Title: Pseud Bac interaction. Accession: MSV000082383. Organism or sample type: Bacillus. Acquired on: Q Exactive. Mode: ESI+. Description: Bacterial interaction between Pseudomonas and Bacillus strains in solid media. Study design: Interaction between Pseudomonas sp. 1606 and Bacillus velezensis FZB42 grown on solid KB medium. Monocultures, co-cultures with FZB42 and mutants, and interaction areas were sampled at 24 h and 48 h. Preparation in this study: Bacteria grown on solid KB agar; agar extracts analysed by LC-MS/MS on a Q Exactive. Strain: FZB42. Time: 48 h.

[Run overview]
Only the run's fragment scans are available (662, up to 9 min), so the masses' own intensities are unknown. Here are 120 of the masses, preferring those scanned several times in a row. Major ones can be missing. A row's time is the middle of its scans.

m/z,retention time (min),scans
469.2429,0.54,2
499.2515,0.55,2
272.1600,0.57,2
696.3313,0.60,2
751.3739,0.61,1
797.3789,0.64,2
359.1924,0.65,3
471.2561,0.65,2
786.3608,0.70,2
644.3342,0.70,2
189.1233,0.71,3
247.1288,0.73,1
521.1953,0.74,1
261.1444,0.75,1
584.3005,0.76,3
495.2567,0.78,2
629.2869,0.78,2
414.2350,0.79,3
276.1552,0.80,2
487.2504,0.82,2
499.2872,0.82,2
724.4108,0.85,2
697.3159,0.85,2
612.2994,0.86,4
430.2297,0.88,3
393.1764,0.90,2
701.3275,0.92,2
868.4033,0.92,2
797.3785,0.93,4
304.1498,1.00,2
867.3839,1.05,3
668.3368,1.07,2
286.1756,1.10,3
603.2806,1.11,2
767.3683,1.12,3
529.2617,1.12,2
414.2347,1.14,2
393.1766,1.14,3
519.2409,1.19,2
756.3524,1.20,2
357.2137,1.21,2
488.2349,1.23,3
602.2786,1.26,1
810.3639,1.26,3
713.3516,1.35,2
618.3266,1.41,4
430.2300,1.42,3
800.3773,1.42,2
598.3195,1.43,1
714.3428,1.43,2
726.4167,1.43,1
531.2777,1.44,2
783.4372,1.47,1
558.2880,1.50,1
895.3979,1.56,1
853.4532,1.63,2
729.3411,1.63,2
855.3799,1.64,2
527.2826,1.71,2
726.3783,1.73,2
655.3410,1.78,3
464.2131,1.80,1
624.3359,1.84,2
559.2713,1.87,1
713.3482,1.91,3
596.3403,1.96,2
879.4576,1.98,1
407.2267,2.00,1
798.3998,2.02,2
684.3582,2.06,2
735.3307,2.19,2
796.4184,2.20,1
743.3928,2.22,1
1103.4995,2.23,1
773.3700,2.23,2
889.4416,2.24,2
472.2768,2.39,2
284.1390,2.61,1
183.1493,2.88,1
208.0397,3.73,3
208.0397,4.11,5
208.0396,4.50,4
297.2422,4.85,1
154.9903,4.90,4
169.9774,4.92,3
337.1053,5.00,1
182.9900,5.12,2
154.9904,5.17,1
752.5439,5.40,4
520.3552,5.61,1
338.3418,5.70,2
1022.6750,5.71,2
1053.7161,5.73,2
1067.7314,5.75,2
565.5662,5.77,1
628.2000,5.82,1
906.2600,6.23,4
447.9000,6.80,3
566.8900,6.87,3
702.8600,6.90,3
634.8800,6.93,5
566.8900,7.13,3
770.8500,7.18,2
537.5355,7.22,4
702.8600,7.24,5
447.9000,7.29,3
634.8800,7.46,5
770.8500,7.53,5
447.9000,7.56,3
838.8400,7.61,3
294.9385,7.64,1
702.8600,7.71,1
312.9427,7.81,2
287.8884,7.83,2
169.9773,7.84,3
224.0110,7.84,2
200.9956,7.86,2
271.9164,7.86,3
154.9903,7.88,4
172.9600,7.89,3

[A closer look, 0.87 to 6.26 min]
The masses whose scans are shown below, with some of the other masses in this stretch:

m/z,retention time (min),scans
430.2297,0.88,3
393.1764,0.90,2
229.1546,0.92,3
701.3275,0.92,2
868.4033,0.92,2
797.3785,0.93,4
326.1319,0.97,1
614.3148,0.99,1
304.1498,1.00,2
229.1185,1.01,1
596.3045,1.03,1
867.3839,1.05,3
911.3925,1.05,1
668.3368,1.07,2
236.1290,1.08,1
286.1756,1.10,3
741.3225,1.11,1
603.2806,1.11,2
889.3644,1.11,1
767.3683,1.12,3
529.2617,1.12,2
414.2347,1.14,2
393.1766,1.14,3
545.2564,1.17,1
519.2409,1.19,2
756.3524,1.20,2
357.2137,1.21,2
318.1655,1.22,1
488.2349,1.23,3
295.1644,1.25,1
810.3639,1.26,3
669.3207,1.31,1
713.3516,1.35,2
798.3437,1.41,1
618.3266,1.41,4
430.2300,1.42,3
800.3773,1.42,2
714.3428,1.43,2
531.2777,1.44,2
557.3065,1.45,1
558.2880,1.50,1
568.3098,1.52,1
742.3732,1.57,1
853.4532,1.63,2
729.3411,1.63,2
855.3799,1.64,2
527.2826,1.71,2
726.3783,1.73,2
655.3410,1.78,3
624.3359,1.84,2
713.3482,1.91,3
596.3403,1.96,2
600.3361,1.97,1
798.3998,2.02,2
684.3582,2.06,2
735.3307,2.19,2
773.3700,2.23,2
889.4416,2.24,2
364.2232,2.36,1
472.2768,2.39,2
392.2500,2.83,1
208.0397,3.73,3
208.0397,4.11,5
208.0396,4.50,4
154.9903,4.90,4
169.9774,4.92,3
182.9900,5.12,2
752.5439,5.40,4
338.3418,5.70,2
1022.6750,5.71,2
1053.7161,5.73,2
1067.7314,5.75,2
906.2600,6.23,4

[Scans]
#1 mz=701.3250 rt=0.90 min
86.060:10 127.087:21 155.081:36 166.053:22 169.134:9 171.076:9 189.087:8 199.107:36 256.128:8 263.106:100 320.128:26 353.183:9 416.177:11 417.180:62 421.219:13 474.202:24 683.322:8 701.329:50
By mass alone: 171.076 C7H11N2O3+, 169.134 C9H17N2O+, 86.060 C4H8NO+. Formula candidates: C38H43F2N6O5+, score 0.37.

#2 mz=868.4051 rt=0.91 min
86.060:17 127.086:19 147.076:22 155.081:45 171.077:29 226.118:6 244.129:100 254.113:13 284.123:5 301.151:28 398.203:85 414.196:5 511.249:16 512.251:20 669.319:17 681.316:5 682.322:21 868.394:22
By mass alone: 171.077 C7H11N2O3+, 147.076 C5H11N2O3+, 86.060 C4H8NO+.

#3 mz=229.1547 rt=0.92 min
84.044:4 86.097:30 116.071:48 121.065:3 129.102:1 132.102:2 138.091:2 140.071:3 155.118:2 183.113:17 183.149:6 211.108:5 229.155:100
Ion C11H21N2O3+, likely [M+H]+ of C11H20N2O3; structure open.
Candidates for C11H20N2O3 [M+H]+, with the chance of each:
- 0.05 Leucylproline, CC(C)CC(N)C(=O)N1CCCC1C(=O)O
- 0.04 Pro-ile, CCC(C)C(NC(=O)C1CCCN1)C(=O)O
- 0.04 H-Ile-Pro-OH, CCC(C)C(N)C(=O)N1CCCC1C(=O)O
- 0.87 none of these
Peak assignments:
- 84.044 C4H6NO+
- 86.097 C5H12N+
- 116.071 C5H10NO2+
- 121.065 C8H9O+
- 140.071 C7H10NO2+ loss of C4H11NO
- 183.113 C9H15N2O2+ loss of C2H6O
- 183.149 C10H19N2O+ loss of CH2O2
- 229.155 C11H21N2O3+ (precursor)

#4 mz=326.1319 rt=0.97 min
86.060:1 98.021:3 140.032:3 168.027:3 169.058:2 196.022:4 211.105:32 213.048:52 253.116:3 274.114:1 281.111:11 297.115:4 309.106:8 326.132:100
Ion C12H21N3NaO6+, likely [M+Na]+ of C12H21N3O6; structure open.
Peak assignments:
- 98.021 C2H5NNaO2+
- 140.032 C4H7NNaO3+
- 168.027 C5H7NNaO4+
- 196.022 C6H7NNaO5+
- 211.105 C8H16N2NaO3+
- 213.048 C6H10N2NaO5+
- 253.116 C10H18N2NaO4+ loss of C2H3NO2
- 281.111 C11H18N2NaO5+ loss of CH3NO
- 309.106 C12H18N2NaO6+ loss of NH3
- 326.132 C12H21N3NaO6+ (precursor)

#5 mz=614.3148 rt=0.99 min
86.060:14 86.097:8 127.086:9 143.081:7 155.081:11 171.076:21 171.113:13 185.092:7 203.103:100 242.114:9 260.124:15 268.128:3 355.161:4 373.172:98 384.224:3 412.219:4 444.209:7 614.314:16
Ion C26H44N7O10+, likely [M+H]+ of C26H43N7O10; structure open. Likely class: Polypeptides.
Peak assignments:
- 86.060 C4H8NO+
- 86.097 C5H12N+
- 143.081 C6H11N2O2+
- 171.076 C7H11N2O3+
- 171.113 C8H15N2O2+
- 185.092 C8H13N2O3+
- 203.103 C8H15N2O4+
- 242.114 C10H16N3O4+
- 260.124 C10H18N3O5+
- 373.172 C15H25N4O7+
- 444.209 C18H30N5O8+
- 614.314 C26H44N7O10+ (precursor)

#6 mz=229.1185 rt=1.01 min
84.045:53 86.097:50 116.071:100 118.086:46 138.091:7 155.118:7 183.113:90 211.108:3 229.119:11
C10H16N2O4, [M+H]+: Pyroglutamylvaline or an isomer (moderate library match). CC(C)C(NC(=O)C1CCC(=O)N1)C(=O)O.
Peak assignments:
- 84.045 C4H6NO+
- 86.097 C5H12N+
- 116.071 C5H10NO2+
- 118.086 C5H12NO2+
- 138.091 C8H12NO+ loss of C2H5NO3
- 155.118 C8H15N2O+ loss of C2H2O3
- 183.113 C9H15N2O2+ loss of CH2O2
- 211.108 C10H15N2O3+ loss of H2O
- 229.119 C10H17N2O4+ (precursor)

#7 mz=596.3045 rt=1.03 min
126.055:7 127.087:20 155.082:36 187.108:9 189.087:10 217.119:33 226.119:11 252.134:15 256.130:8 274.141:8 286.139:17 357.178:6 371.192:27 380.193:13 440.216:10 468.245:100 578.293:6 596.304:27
Ion C26H42N7O9+, likely [M+H]+ of C26H41N7O9; structure open.
Candidates for C26H41N7O9 [M+H]+, with the chance of each:
- 0.13 CC(N)C(=O)NCC(=O)N1CCCC1C(=O)N1CCCC1C(=O)NCC(=O)N1CCCC1C(=O)NC(C(=O)O)C(C)O (in silico)
- 0.87 none of these
Peak assignments:
- 126.055 C6H8NO2+
- 187.108 C8H15N2O3+
- 189.087 C7H13N2O4+
- 217.119 C9H17N2O4+
- 226.119 C10H16N3O3+
- 252.134 C12H18N3O3+
- 286.139 C12H20N3O5+
- 371.192 C16H27N4O6+
- 380.193 C17H26N5O5+
- 468.245 C21H34N5O7+
- 578.293 C26H40N7O8+ loss of H2O
- 596.304 C26H42N7O9+ (precursor)

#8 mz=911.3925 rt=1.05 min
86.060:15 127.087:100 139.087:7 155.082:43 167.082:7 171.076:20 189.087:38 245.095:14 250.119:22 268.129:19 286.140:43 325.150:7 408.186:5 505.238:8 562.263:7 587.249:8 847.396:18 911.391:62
By mass alone: 171.076 C7H11N2O3+, 167.082 C8H11N2O2+, 139.087 C7H11N2O+, 86.060 C4H8NO+.

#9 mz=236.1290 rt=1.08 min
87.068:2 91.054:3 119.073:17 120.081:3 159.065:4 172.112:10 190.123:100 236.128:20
Ion C13H18NO3+, likely [M+H]+ of C13H17NO3; structure open.
Candidates for C13H17NO3 [M+H]+, with the chance of each:
- 0.19 CC(=O)C(C)NC(Cc1ccccc1)C(=O)O (in silico)
- 0.81 none of these
Peak assignments:
- 119.073 C8H9N+•
- 172.112 C12H14N+ loss of CH2O2 + H2O
- 190.123 C12H16NO+ loss of CH2O2
- 236.128 C13H18NO3+ (precursor)

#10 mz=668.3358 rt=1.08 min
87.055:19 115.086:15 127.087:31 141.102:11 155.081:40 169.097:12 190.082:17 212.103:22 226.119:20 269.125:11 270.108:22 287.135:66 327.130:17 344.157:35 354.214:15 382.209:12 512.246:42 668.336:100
Ion C28H46N9O10+, likely [M+H]+ of C28H45N9O10; structure open.
Peak assignments:
- 87.055 C3H7N2O+
- 115.086 C5H11N2O+
- 141.102 C7H13N2O+
- 169.097 C8H13N2O2+
- 190.082 C6H12N3O4+
- 212.103 C9H14N3O3+
- 226.119 C10H16N3O3+
- 270.108 C11H16N3O5+
- 512.246 C21H34N7O8+
- 668.336 C28H46N9O10+ (precursor)

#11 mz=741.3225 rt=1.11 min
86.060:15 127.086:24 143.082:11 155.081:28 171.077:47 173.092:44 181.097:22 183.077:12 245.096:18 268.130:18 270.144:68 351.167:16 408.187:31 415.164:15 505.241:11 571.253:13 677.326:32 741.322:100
Best ion formula, uncertain: C31H49N8O11S+.
Peak assignments:
- 86.060 C4H8NO+
- 143.082 C6H11N2O2+
- 171.077 C7H11N2O3+
- 173.092 C7H13N2O3+
- 181.097 C9H13N2O2+
- 270.144 C12H20N3O4+
- 741.322 C31H49N8O11S+ (precursor)

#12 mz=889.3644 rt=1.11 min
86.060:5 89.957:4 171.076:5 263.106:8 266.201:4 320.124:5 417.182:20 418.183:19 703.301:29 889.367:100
By mass alone: 171.076 C7H11N2O3+, 86.060 C4H8NO+.

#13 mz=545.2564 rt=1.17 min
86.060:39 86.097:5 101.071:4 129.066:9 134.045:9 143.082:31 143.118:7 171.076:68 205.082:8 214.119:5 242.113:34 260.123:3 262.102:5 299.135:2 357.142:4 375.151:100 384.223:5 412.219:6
Ion C22H37N6O10+, likely [M+H]+ of C22H36N6O10; structure open. Likely class: Carboxylic acids and derivatives.
Peak assignments:
- 86.060 C4H8NO+
- 86.097 C5H12N+
- 129.066 C5H9N2O2+
- 134.045 C4H8NO4+
- 143.082 C6H11N2O2+
- 143.118 C7H15N2O+
- 171.076 C7H11N2O3+
- 205.082 C7H13N2O5+
- 214.119 C9H16N3O3+
- 242.113 C10H16N3O4+
- 375.151 C14H23N4O8+

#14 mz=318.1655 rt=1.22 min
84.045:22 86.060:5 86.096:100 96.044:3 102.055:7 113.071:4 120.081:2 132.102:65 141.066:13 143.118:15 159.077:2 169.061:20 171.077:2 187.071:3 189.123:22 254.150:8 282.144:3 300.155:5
Ion C13H24N3O6+, likely [M+H]+ of C13H23N3O6; structure open. Likely class: Carboxylic acids and derivatives.
Candidates for C13H23N3O6 [M+H]+, with the chance of each:
- 0.16 Glu-Gly-Leu, CC(C)CC(NC(=O)CNC(=O)C(N)CCC(=O)O)C(=O)O
- 0.08 Glu-Gly-Ile, CCC(C)C(NC(=O)CNC(=O)C(N)CCC(=O)O)C(=O)O
- 0.76 none of these
Peak assignments:
- 84.045 C4H6NO+
- 86.060 C4H8NO+
- 86.096 C5H12N+
- 102.055 C4H8NO2+
- 132.102 C6H14NO2+
- 141.066 C6H9N2O2+
- 143.118 C7H15N2O+
- 169.061 C7H9N2O3+
- 189.123 C8H17N2O3+
- 254.150 C12H20N3O3+ loss of CH2O2 + H2O
- 300.155 C13H22N3O5+ loss of H2O

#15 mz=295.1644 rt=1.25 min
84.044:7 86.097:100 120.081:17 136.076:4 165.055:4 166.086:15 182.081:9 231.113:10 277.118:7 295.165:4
[M+H]+ of C15H22N2O4; a weak lead is H-Leu-Tyr-OH, CC(C)CC(N)C(=O)NC(Cc1ccc(O)cc1)C(=O)O or something close to it.
Peak assignments:
- 84.044 C4H6NO+
- 86.097 C5H12N+
- 120.081 C8H10N+
- 166.086 C9H12NO2+
- 182.081 C9H12NO3+
- 231.113 C13H15N2O2+
- 295.165 C15H23N2O4+ (precursor)

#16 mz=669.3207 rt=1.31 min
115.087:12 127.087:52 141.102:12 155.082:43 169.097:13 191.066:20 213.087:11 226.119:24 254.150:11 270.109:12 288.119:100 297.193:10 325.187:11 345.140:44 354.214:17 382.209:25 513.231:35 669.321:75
Best ion formula, uncertain: C28H45N8O11+.
Peak assignments:
- 115.087 C5H11N2O+
- 141.102 C7H13N2O+
- 169.097 C8H13N2O2+
- 191.066 C6H11N2O5+
- 213.087 C9H13N2O4+
- 226.119 C10H16N3O3+
- 254.150 C12H20N3O3+
- 270.109 C11H16N3O5+
- 288.119 C11H18N3O6+
- 297.193 C14H25N4O3+
- 354.214 C16H28N5O4+
- 513.231 C21H33N6O9+
- 669.321 C28H45N8O11+ (precursor)

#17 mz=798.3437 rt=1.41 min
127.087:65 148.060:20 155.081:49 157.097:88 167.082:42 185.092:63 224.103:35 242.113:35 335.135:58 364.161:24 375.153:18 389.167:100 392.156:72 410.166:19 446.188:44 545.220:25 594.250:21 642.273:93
By mass alone: 167.082 C8H11N2O2+, 157.097 C7H13N2O2+, 148.060 C5H10NO4+.

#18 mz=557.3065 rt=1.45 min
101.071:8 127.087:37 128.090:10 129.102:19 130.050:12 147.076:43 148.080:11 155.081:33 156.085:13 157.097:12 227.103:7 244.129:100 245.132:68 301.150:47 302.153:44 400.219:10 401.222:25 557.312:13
By mass alone: 157.097 C7H13N2O2+, 147.076 C5H11N2O3+, 130.050 C5H8NO3+, 129.102 C6H13N2O+, 101.071 C4H9N2O+. Formula candidates: C26H42N6NaO6+, score 0.10.

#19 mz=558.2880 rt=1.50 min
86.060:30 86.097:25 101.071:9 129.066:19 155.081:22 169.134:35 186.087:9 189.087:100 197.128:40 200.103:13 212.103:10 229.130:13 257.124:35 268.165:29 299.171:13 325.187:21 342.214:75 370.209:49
Ion C23H40N7O9+, likely [M+H]+ of C23H39N7O9; structure open.
Peak assignments:
- 86.060 C4H8NO+
- 86.097 C5H12N+
- 101.071 C4H9N2O+
- 129.066 C5H9N2O2+
- 169.134 C9H17N2O+
- 186.087 C7H12N3O3+
- 189.087 C7H13N2O4+
- 197.128 C10H17N2O2+
- 200.103 C8H14N3O3+
- 212.103 C9H14N3O3+
- 229.130 C9H17N4O3+
- 257.124 C10H17N4O4+
- 268.165 C13H22N3O3+

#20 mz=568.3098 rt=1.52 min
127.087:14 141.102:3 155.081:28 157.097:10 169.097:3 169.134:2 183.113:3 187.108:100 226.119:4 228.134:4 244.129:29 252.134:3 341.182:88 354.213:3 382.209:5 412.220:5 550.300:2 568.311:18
By mass alone: 157.097 C7H13N2O2+.

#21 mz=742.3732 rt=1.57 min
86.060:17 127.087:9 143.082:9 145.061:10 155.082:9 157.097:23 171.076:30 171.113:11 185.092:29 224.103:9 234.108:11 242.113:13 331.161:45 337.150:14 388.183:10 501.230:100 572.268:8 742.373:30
By mass alone: 171.113 C8H15N2O2+, 171.076 C7H11N2O3+, 157.097 C7H13N2O2+, 145.061 C5H9N2O3+, 143.082 C6H11N2O2+, 86.060 C4H8NO+.

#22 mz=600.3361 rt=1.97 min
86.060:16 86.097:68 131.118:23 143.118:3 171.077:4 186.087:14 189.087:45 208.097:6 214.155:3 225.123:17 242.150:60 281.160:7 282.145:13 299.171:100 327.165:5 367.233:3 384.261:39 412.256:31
Ion C26H46N7O9+, likely [M+H]+ of C26H45N7O9; structure open. A better scan would help confirm this.
Peak assignments:
- 86.060 C4H8NO+
- 86.097 C5H12N+
- 131.118 C6H15N2O+
- 171.077 C7H11N2O3+
- 186.087 C7H12N3O3+
- 189.087 C7H13N2O4+
- 208.097 C11H14NO3+
- 225.123 C11H17N2O3+
- 242.150 C11H20N3O3+
- 282.145 C13H20N3O4+

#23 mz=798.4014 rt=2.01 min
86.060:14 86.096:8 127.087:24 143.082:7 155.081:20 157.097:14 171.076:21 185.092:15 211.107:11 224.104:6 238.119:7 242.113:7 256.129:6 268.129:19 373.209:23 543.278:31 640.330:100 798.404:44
By mass alone: 171.076 C7H11N2O3+, 157.097 C7H13N2O2+, 143.082 C6H11N2O2+, 86.096 C5H12N+, 86.060 C4H8NO+.

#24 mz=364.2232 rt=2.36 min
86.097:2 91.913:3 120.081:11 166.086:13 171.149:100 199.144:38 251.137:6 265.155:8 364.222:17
Likely Val-Val-Phe, CC(C)C(N)C(=O)NC(C(=O)NC(Cc1ccccc1)C(=O)O)C(C)C or a close isomer (C19H29N3O4, [M+H]+).
Peak assignments:
- 120.081 C8H10N+
- 166.086 C9H12NO2+
- 171.149 C9H19N2O+
- 199.144 C10H19N2O2+
- 265.155 C14H21N2O3+ loss of C5H9NO
- 364.222 C19H30N3O4+ (precursor)

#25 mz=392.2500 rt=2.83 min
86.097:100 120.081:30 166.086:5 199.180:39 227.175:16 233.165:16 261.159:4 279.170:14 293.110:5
By mass alone: 120.081 C8H10N+, 86.097 C5H12N+.

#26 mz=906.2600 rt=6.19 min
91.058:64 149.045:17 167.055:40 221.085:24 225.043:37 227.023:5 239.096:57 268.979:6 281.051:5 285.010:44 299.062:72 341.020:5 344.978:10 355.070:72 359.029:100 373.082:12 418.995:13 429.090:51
Reads as siloxane background ion.

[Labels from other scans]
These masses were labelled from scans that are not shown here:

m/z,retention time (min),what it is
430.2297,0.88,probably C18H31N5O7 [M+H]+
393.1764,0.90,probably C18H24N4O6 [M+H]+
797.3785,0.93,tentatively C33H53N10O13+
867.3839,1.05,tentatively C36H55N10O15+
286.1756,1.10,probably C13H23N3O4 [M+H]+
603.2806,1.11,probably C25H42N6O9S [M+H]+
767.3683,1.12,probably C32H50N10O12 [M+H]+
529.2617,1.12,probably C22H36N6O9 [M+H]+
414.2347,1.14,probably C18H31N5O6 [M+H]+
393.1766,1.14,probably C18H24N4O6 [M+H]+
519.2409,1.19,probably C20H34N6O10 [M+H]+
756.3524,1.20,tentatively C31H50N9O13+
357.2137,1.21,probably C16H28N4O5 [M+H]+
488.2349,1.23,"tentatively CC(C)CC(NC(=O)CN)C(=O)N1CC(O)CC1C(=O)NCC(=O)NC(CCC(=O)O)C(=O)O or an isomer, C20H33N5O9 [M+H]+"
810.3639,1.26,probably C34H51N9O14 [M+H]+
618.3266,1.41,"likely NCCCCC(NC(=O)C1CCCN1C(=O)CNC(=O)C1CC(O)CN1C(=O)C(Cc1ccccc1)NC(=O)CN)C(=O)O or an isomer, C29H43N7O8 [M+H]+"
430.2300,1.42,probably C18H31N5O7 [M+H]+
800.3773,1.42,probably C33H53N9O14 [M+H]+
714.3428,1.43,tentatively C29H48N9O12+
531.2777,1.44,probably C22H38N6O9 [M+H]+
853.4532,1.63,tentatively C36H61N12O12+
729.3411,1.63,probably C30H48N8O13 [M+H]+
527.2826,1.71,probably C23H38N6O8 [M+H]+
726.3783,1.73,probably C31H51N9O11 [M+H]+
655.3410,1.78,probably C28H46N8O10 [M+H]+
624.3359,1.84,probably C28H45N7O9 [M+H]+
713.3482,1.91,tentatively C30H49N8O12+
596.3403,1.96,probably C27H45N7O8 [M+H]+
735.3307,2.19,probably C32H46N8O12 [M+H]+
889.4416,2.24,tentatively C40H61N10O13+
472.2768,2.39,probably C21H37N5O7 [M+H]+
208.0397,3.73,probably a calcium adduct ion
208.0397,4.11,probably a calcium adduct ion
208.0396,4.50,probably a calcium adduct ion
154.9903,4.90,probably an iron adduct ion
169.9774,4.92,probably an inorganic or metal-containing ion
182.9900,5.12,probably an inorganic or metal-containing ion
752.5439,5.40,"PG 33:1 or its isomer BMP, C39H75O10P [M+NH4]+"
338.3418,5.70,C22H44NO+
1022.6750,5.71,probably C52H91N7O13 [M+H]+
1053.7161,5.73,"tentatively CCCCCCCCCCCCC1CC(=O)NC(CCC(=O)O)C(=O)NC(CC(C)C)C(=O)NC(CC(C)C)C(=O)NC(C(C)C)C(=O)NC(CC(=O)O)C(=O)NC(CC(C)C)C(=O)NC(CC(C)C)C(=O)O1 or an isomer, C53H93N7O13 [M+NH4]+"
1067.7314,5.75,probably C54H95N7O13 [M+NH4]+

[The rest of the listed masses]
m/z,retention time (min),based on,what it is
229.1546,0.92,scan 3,probably C11H20N2O3 [M+H]+
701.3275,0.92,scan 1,no label
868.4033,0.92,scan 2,no label
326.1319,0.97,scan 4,probably C12H21N3O6 [M+Na]+
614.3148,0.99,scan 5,probably C26H43N7O10 [M+H]+
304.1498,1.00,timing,probably [M+H]+ of the molecule that gives 326.1319 (C12H21N3O6)
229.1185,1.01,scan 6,"tentatively Pyroglutamylvaline or an isomer, C10H16N2O4 [M+H]+"
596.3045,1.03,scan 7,probably C26H41N7O9 [M+H]+
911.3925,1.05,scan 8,no label
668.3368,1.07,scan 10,probably C28H45N9O10 [M+H]+
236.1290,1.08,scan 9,probably C13H17NO3 [M+H]+
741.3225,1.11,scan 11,tentatively C31H49N8O11S+
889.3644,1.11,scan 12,no label
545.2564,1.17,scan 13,probably C22H36N6O10 [M+H]+
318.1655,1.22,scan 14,probably C13H23N3O6 [M+H]+
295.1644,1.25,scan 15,"tentatively H-Leu-Tyr-OH or an isomer, C15H22N2O4 [M+H]+"
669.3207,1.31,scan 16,tentatively C28H45N8O11+
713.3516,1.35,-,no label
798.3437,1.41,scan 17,no label
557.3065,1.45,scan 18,no label
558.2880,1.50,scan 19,probably C23H39N7O9 [M+H]+
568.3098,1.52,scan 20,no label
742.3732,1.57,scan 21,no label
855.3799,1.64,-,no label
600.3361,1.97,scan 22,probably C26H45N7O9 [M+H]+
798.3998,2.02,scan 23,no label
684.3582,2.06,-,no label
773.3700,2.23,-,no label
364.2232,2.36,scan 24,"likely Val-Val-Phe or an isomer, C19H29N3O4 [M+H]+"
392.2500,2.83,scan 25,no label
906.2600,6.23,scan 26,probably a siloxane background ion

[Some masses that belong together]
- At 0.97 min, 2 masses probably come from one molecule, C12H21N3O6: 326.1319 [M+Na]+ and 304.1498 [M+H]+.